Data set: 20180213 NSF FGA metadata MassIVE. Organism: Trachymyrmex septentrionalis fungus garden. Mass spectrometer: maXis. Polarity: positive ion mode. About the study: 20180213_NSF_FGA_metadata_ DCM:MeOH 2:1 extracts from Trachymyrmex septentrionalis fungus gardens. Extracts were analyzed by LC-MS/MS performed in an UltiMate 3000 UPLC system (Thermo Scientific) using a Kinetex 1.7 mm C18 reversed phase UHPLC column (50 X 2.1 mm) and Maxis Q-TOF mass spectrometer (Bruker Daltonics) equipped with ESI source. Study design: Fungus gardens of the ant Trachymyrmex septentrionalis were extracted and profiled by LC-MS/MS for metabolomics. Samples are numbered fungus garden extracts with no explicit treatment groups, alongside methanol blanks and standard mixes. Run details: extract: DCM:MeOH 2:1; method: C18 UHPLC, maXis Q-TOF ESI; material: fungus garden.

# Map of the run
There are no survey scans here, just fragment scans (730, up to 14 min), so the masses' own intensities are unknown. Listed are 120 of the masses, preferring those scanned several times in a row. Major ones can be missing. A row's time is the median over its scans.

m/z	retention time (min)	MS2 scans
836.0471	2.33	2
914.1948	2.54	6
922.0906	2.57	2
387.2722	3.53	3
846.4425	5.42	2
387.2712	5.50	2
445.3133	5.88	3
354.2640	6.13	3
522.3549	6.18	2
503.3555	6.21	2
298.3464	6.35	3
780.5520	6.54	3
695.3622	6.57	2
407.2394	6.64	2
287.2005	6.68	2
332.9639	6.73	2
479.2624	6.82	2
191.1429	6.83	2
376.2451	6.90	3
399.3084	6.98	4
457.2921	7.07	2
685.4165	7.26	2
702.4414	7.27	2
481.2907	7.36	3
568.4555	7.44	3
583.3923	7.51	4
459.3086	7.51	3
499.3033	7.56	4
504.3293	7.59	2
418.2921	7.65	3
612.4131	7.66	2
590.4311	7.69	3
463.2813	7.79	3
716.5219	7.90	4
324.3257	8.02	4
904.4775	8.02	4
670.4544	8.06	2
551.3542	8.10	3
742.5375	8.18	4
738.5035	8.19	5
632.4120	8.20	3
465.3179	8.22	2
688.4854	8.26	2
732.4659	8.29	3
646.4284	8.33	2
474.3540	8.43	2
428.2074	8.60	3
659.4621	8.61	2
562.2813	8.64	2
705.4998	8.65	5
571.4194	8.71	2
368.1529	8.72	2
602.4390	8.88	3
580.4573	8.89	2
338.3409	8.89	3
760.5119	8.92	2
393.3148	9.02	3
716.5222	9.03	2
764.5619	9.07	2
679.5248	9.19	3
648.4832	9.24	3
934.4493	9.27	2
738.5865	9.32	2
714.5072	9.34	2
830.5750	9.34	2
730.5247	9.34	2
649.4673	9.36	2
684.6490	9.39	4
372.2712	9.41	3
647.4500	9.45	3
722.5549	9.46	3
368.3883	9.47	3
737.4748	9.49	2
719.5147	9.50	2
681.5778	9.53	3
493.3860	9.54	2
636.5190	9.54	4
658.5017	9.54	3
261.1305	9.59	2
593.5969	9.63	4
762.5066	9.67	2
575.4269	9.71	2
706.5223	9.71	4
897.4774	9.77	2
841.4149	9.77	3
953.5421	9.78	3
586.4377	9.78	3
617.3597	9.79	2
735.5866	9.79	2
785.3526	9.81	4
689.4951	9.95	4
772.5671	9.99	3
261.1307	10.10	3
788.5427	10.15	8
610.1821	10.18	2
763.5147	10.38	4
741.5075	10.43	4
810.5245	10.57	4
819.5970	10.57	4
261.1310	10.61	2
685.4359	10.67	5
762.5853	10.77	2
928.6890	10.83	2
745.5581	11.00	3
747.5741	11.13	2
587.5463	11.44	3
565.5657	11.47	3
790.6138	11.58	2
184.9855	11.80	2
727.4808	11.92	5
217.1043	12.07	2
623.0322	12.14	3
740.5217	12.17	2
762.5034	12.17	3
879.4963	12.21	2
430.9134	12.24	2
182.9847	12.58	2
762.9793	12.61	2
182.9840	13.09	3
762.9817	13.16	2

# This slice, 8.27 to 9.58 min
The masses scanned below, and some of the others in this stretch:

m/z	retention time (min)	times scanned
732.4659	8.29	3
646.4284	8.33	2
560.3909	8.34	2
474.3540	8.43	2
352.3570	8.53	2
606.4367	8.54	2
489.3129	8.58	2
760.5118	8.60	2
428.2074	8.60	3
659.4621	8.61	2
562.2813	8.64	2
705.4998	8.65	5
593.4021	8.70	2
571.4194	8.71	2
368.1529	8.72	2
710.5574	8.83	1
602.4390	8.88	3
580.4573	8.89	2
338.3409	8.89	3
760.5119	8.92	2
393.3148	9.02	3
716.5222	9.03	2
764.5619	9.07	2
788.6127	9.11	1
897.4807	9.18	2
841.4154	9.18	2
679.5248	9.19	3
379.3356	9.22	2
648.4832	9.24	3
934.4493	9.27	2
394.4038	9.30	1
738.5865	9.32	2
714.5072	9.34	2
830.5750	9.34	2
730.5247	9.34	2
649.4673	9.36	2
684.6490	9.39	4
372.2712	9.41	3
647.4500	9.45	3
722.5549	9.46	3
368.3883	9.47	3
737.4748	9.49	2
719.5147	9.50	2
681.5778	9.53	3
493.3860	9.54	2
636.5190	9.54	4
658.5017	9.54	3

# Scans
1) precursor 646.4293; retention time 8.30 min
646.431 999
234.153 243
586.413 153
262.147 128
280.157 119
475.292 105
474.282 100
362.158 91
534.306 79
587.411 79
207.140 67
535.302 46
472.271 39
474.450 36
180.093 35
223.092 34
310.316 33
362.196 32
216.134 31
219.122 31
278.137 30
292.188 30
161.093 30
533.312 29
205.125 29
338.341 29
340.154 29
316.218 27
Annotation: Best ion formula, uncertain: C35H61NNaO8+. A better scan would help confirm this. (p = 0.72).
Assigned peaks: 161.093 C9H14NaO+; 216.134 C12H19NNaO+; 219.122 C10H19O5+; 223.092 C10H16NaO4+; 338.341 C22H44NO+; 362.158 C17H25NNaO6+; 474.282 C25H41NNaO6+ loss of C10H20O2; 534.306 C27H45NNaO8+ loss of C8H16; 586.413 C35H56NO6+; 646.431 precursor

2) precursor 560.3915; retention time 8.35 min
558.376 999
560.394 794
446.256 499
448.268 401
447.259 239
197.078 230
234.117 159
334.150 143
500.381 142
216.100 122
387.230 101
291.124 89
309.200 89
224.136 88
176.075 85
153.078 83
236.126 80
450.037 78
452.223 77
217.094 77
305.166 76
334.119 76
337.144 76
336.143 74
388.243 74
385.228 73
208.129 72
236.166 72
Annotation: Best ion formula, uncertain: C31H55NNaO6+. A better scan would help confirm this.

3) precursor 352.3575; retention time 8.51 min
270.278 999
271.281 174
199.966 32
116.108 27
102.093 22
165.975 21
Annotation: Likely formula C23H45NO ([M+H]+, ion C23H46NO+). (p = 0.91).
Assigned peaks: 270.278 C17H36NO+ loss of C6H10
Ranked candidates for C23H45NO [M+H]+: N-cyclohexylheptadecanamide, CCCCCCCCCCCCCCCCC(=O)NC1CCCCC1 (0.25); CCCCCCCCCCCCCCCC(=O)N(C)C1CCCCC1 (in silico) (0.04); other (0.71)

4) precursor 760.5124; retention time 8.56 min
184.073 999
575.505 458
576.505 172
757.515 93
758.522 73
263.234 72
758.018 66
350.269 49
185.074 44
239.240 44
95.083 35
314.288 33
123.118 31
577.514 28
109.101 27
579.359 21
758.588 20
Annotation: phosphatidylserine; PS 34:2; C40H74NO10P; [M+H]+. Sum composition; the individual chains are not resolved.
Assigned peaks: 350.269 C21H36NO3+; 575.505 C37H67O4+ loss of C3H8NO6P; 576.505 C33H71NO4P+ loss of C7H4O6

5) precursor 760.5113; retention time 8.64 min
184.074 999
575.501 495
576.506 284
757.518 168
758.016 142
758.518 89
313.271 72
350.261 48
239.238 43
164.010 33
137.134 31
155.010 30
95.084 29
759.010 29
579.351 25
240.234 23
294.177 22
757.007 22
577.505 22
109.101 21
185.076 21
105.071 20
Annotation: phosphatidylserine; PS 34:2; C40H74NO10P; [M+H]+. Sum composition; the individual chains are not resolved.
Assigned peaks: 239.238 C16H31O+; 313.271 C19H37O3+; 575.501 C37H67O4+ loss of C3H8NO6P; 576.506 C33H71NO4P+ loss of C7H4O6

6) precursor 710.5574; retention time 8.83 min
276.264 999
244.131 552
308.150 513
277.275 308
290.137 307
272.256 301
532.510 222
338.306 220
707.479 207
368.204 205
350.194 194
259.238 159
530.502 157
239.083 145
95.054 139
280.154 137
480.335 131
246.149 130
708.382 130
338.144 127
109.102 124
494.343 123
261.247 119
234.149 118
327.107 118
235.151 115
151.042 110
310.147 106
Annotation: Best ion formula, uncertain: C41H76NO8+. (p = 0.81).
Assigned peaks: 234.149 C14H20NO2+; 239.083 C19H11+; 244.131 C15H18NO2+; 246.149 C15H20NO2+; 272.256 C16H34NO2+; 280.154 C15H22NO4+; 290.137 C16H20NO4+; 308.150 C16H22NO5+; 310.147 C12H24NO8+; 327.107 C15H19O8+; 338.306 C21H40NO2+; 350.194 C19H28NO5+; 368.204 C19H30NO6+; 494.343 C28H48NO6+; 532.510 C35H66NO2+ loss of C6H10O6

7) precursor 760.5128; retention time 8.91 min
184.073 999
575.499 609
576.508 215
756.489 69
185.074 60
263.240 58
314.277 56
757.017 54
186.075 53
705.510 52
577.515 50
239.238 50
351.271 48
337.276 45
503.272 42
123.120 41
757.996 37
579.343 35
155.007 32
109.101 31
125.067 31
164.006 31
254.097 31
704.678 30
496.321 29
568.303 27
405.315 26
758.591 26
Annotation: Level 3: PS 34:2 | C40H74NO10P | [M+H]+.
Assigned peaks: 186.075 C8H12NO4+; 239.238 C16H31O+; 351.271 C18H39O6+; 575.499 C37H67O4+ loss of C3H8NO6P; 576.508 C33H71NO4P+ loss of C7H4O6; 577.515 C37H69O4+ loss of C3H6NO6P; 705.510 C38H74O9P+ loss of C2HNO

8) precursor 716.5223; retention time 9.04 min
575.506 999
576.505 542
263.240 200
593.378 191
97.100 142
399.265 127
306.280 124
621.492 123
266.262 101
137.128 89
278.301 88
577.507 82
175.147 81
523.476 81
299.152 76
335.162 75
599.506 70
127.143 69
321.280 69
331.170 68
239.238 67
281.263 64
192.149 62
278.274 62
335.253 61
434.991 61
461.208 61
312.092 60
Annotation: [M+H]+ of PE 34:2, C39H74NO8P (rule-based lipid annotation). Sum composition; the individual chains are not resolved.
Assigned peaks: 97.100 C7H13+; 175.147 C13H19+; 239.238 C16H31O+; 306.280 C20H36NO+; 321.280 C21H37O2+; 331.170 C23H23O2+; 399.265 C22H40O4P+; 575.506 C37H67O4+ loss of C2H8NO4P; 576.505 C33H71NO4P+ loss of C6H4O4

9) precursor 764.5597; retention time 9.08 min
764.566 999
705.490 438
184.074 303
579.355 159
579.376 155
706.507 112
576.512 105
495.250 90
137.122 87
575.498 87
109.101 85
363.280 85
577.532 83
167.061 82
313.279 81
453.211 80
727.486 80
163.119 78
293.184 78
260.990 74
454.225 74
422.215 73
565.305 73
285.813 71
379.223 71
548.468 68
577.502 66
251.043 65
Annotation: Losses from the precursor: C3H9N to 705.490. Small ions: 109.101 C8H13+.

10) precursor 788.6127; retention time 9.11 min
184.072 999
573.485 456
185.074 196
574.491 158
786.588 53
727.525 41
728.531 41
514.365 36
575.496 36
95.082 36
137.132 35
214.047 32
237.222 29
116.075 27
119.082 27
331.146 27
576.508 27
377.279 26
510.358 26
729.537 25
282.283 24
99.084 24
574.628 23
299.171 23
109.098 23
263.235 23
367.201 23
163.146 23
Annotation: Likely formula C44H86NO8P ([M+H]+, ion C44H87NO8P+). (p = 0.75). Likely class: Glycerophospholipids.
Assigned peaks: 184.072 C5H15NO4P+

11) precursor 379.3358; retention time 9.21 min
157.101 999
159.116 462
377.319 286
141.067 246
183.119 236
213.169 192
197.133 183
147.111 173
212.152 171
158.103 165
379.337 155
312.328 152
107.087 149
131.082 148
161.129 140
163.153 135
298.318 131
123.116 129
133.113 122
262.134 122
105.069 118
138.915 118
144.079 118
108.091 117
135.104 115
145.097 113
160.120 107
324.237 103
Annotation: Composition C28H43+; not identified further. A better scan would help confirm this. Much of the strong signal is not assigned to this ion.

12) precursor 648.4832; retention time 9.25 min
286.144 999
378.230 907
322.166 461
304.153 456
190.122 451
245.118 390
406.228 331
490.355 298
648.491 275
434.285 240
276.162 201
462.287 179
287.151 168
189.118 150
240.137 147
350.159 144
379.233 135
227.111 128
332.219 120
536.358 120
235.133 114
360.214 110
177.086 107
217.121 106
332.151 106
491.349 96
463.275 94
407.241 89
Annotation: Tentative formulas, best first: C35H70NO7S+ 0.09.

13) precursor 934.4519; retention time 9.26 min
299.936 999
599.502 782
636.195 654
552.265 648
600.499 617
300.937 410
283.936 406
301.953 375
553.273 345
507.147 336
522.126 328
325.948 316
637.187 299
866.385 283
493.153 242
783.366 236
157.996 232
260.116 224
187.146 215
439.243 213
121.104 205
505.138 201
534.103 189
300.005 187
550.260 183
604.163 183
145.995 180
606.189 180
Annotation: Losses from the precursor: C5H8 to 866.385.

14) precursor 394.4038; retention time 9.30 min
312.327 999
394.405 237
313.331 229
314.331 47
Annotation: Likely formula C26H51NO ([M+H]+, ion C26H52NO+). (p = 0.94). Likely class: Fatty Acyls.
Assigned peaks: 312.327 C20H42NO+ loss of C6H10; 394.405 precursor
Ranked candidates for C26H51NO [M+H]+: CCCCCCCCCCCCCCCCCCCC(=O)NC1CCCCC1 (in silico) (0.17); other (0.83)

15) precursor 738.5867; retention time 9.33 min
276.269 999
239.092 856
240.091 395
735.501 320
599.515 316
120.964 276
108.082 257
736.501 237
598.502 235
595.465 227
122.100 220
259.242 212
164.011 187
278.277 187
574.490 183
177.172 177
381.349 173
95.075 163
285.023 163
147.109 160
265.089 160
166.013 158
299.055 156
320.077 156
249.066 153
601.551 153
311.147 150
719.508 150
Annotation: Best ion formula, uncertain: C43H80NO8+. (p = 0.63).
Assigned peaks: 108.082 C7H10N+; 166.013 C7H4NO4+; 239.092 C12H15O5+; 259.242 C19H31+; 276.269 C19H34N+; 311.147 C16H23O6+; 381.349 C28H45+; 598.502 C35H68NO6+ loss of C8H12O2; 601.551 C40H73O3+ loss of C3H7NO5

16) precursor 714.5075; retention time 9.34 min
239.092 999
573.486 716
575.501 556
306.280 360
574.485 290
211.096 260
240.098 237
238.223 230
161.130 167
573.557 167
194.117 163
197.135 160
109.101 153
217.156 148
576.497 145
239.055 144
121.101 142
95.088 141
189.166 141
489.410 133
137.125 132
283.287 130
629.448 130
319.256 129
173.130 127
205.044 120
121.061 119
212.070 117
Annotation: Fragments are those of a phosphatidylethanolamine. Mass fits PE 34:3, C39H72NO8P, as [M+H]+.
Assigned peaks: 109.101 C8H13+; 121.101 C9H13+; 194.117 C11H16NO2+; 211.096 C11H15O4+; 212.070 C13H10NO2+; 239.092 C12H15O5+; 306.280 C20H36NO+; 573.486 C37H65O4+ loss of C2H8NO4P; 574.485 C36H64NO4+ loss of C3H9O4P; 575.501 C37H67O4+ loss of C2H6NO4P; 576.497 C36H66NO4+ loss of C3H7O4P; 629.448 C35H66O7P+ loss of C4H7NO

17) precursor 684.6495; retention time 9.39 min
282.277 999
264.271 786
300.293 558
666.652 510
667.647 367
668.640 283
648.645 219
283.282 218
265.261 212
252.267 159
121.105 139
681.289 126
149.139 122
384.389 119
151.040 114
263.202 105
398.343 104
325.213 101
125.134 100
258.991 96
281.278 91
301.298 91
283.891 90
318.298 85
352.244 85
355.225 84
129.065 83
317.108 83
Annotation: Likely the lipid Cer 42:0;O4 (C42H85NO5, [M+H]+).

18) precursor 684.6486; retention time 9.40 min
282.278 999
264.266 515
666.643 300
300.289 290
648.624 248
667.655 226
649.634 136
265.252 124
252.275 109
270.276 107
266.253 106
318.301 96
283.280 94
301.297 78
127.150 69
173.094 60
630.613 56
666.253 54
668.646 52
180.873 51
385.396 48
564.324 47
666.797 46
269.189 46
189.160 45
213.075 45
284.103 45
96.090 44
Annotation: A weak lead: Cer 42:0;O4, C42H85NO5, [M+H]+. (p = 0.50).
Assigned peaks: 264.266 C18H34N+; 265.252 C18H33O+; 282.278 C18H36NO+; 300.289 C18H38NO2+; 318.301 C18H40NO3+; 630.613 C42H80NO2+ loss of 3 H2O; 648.624 C42H82NO3+ loss of 2 H2O; 666.643 C42H84NO4+ loss of H2O

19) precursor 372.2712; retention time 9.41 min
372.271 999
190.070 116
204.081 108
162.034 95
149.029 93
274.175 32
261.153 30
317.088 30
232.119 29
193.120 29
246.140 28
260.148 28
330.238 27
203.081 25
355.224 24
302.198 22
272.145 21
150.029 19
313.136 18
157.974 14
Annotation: Likely formula C24H37NS ([M+H]+, ion C24H38NS+).

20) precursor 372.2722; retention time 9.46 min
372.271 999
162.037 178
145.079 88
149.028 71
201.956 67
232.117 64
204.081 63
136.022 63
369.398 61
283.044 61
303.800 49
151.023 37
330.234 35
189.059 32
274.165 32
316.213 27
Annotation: Composition C24H38NS+; not identified further. A better scan would help confirm this.

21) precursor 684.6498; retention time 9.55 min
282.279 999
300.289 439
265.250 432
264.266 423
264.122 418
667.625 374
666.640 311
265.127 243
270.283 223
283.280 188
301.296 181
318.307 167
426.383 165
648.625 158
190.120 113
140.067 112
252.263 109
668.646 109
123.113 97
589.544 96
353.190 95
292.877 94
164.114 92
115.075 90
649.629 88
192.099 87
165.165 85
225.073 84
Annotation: Composition C42H86NO5+; not identified further. (p = 0.99).
Assigned peaks: 115.075 C6H11O2+; 264.266 C18H34N+; 265.250 C18H33O+; 282.279 C18H36NO+; 300.289 C18H38NO2+; 648.625 C42H82NO3+ loss of 2 H2O; 666.640 C42H84NO4+ loss of H2O; 667.625 C42H83O5+ loss of NH3

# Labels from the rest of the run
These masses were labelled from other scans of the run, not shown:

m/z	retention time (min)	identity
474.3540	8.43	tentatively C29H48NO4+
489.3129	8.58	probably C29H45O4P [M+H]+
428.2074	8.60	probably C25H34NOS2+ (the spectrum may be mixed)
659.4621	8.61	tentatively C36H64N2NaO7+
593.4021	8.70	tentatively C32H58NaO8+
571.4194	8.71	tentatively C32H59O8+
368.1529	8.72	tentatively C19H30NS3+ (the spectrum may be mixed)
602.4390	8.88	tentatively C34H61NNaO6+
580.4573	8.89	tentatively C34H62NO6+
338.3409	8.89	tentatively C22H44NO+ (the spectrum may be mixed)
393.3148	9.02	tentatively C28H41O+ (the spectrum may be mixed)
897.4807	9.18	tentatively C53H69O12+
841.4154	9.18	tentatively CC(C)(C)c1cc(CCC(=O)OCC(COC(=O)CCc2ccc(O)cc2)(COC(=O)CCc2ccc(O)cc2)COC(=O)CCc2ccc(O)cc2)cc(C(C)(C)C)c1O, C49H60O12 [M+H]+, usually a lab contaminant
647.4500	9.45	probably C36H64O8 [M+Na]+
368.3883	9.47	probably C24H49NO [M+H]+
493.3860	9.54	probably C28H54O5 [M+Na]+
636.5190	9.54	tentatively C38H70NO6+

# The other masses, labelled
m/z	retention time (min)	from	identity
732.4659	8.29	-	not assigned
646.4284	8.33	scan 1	tentatively C35H61NNaO8+
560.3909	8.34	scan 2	tentatively C31H55NNaO6+
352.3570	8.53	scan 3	probably C23H45NO [M+H]+
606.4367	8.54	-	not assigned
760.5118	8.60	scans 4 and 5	PS 34:2, C40H74NO10P [M+H]+
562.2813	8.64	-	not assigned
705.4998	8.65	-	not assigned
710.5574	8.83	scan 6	tentatively C41H76NO8+
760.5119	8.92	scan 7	PS 34:2, C40H74NO10P [M+H]+
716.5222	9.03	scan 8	PE 34:2, C39H74NO8P [M+H]+
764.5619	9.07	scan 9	not assigned
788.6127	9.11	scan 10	probably C44H86NO8P [M+H]+
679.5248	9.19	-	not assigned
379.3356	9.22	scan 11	probably C28H43+ (the spectrum may be mixed)
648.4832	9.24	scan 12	not assigned
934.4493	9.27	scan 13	not assigned
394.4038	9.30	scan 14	probably C26H51NO [M+H]+
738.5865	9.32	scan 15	tentatively C43H80NO8+
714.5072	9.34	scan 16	PE 34:3, C39H72NO8P [M+H]+
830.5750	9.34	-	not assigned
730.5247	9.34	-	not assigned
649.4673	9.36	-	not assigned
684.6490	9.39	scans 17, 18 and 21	likely Cer 42:0;O4, C42H85NO5 [M+H]+
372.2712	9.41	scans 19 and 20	probably C24H37NS [M+H]+
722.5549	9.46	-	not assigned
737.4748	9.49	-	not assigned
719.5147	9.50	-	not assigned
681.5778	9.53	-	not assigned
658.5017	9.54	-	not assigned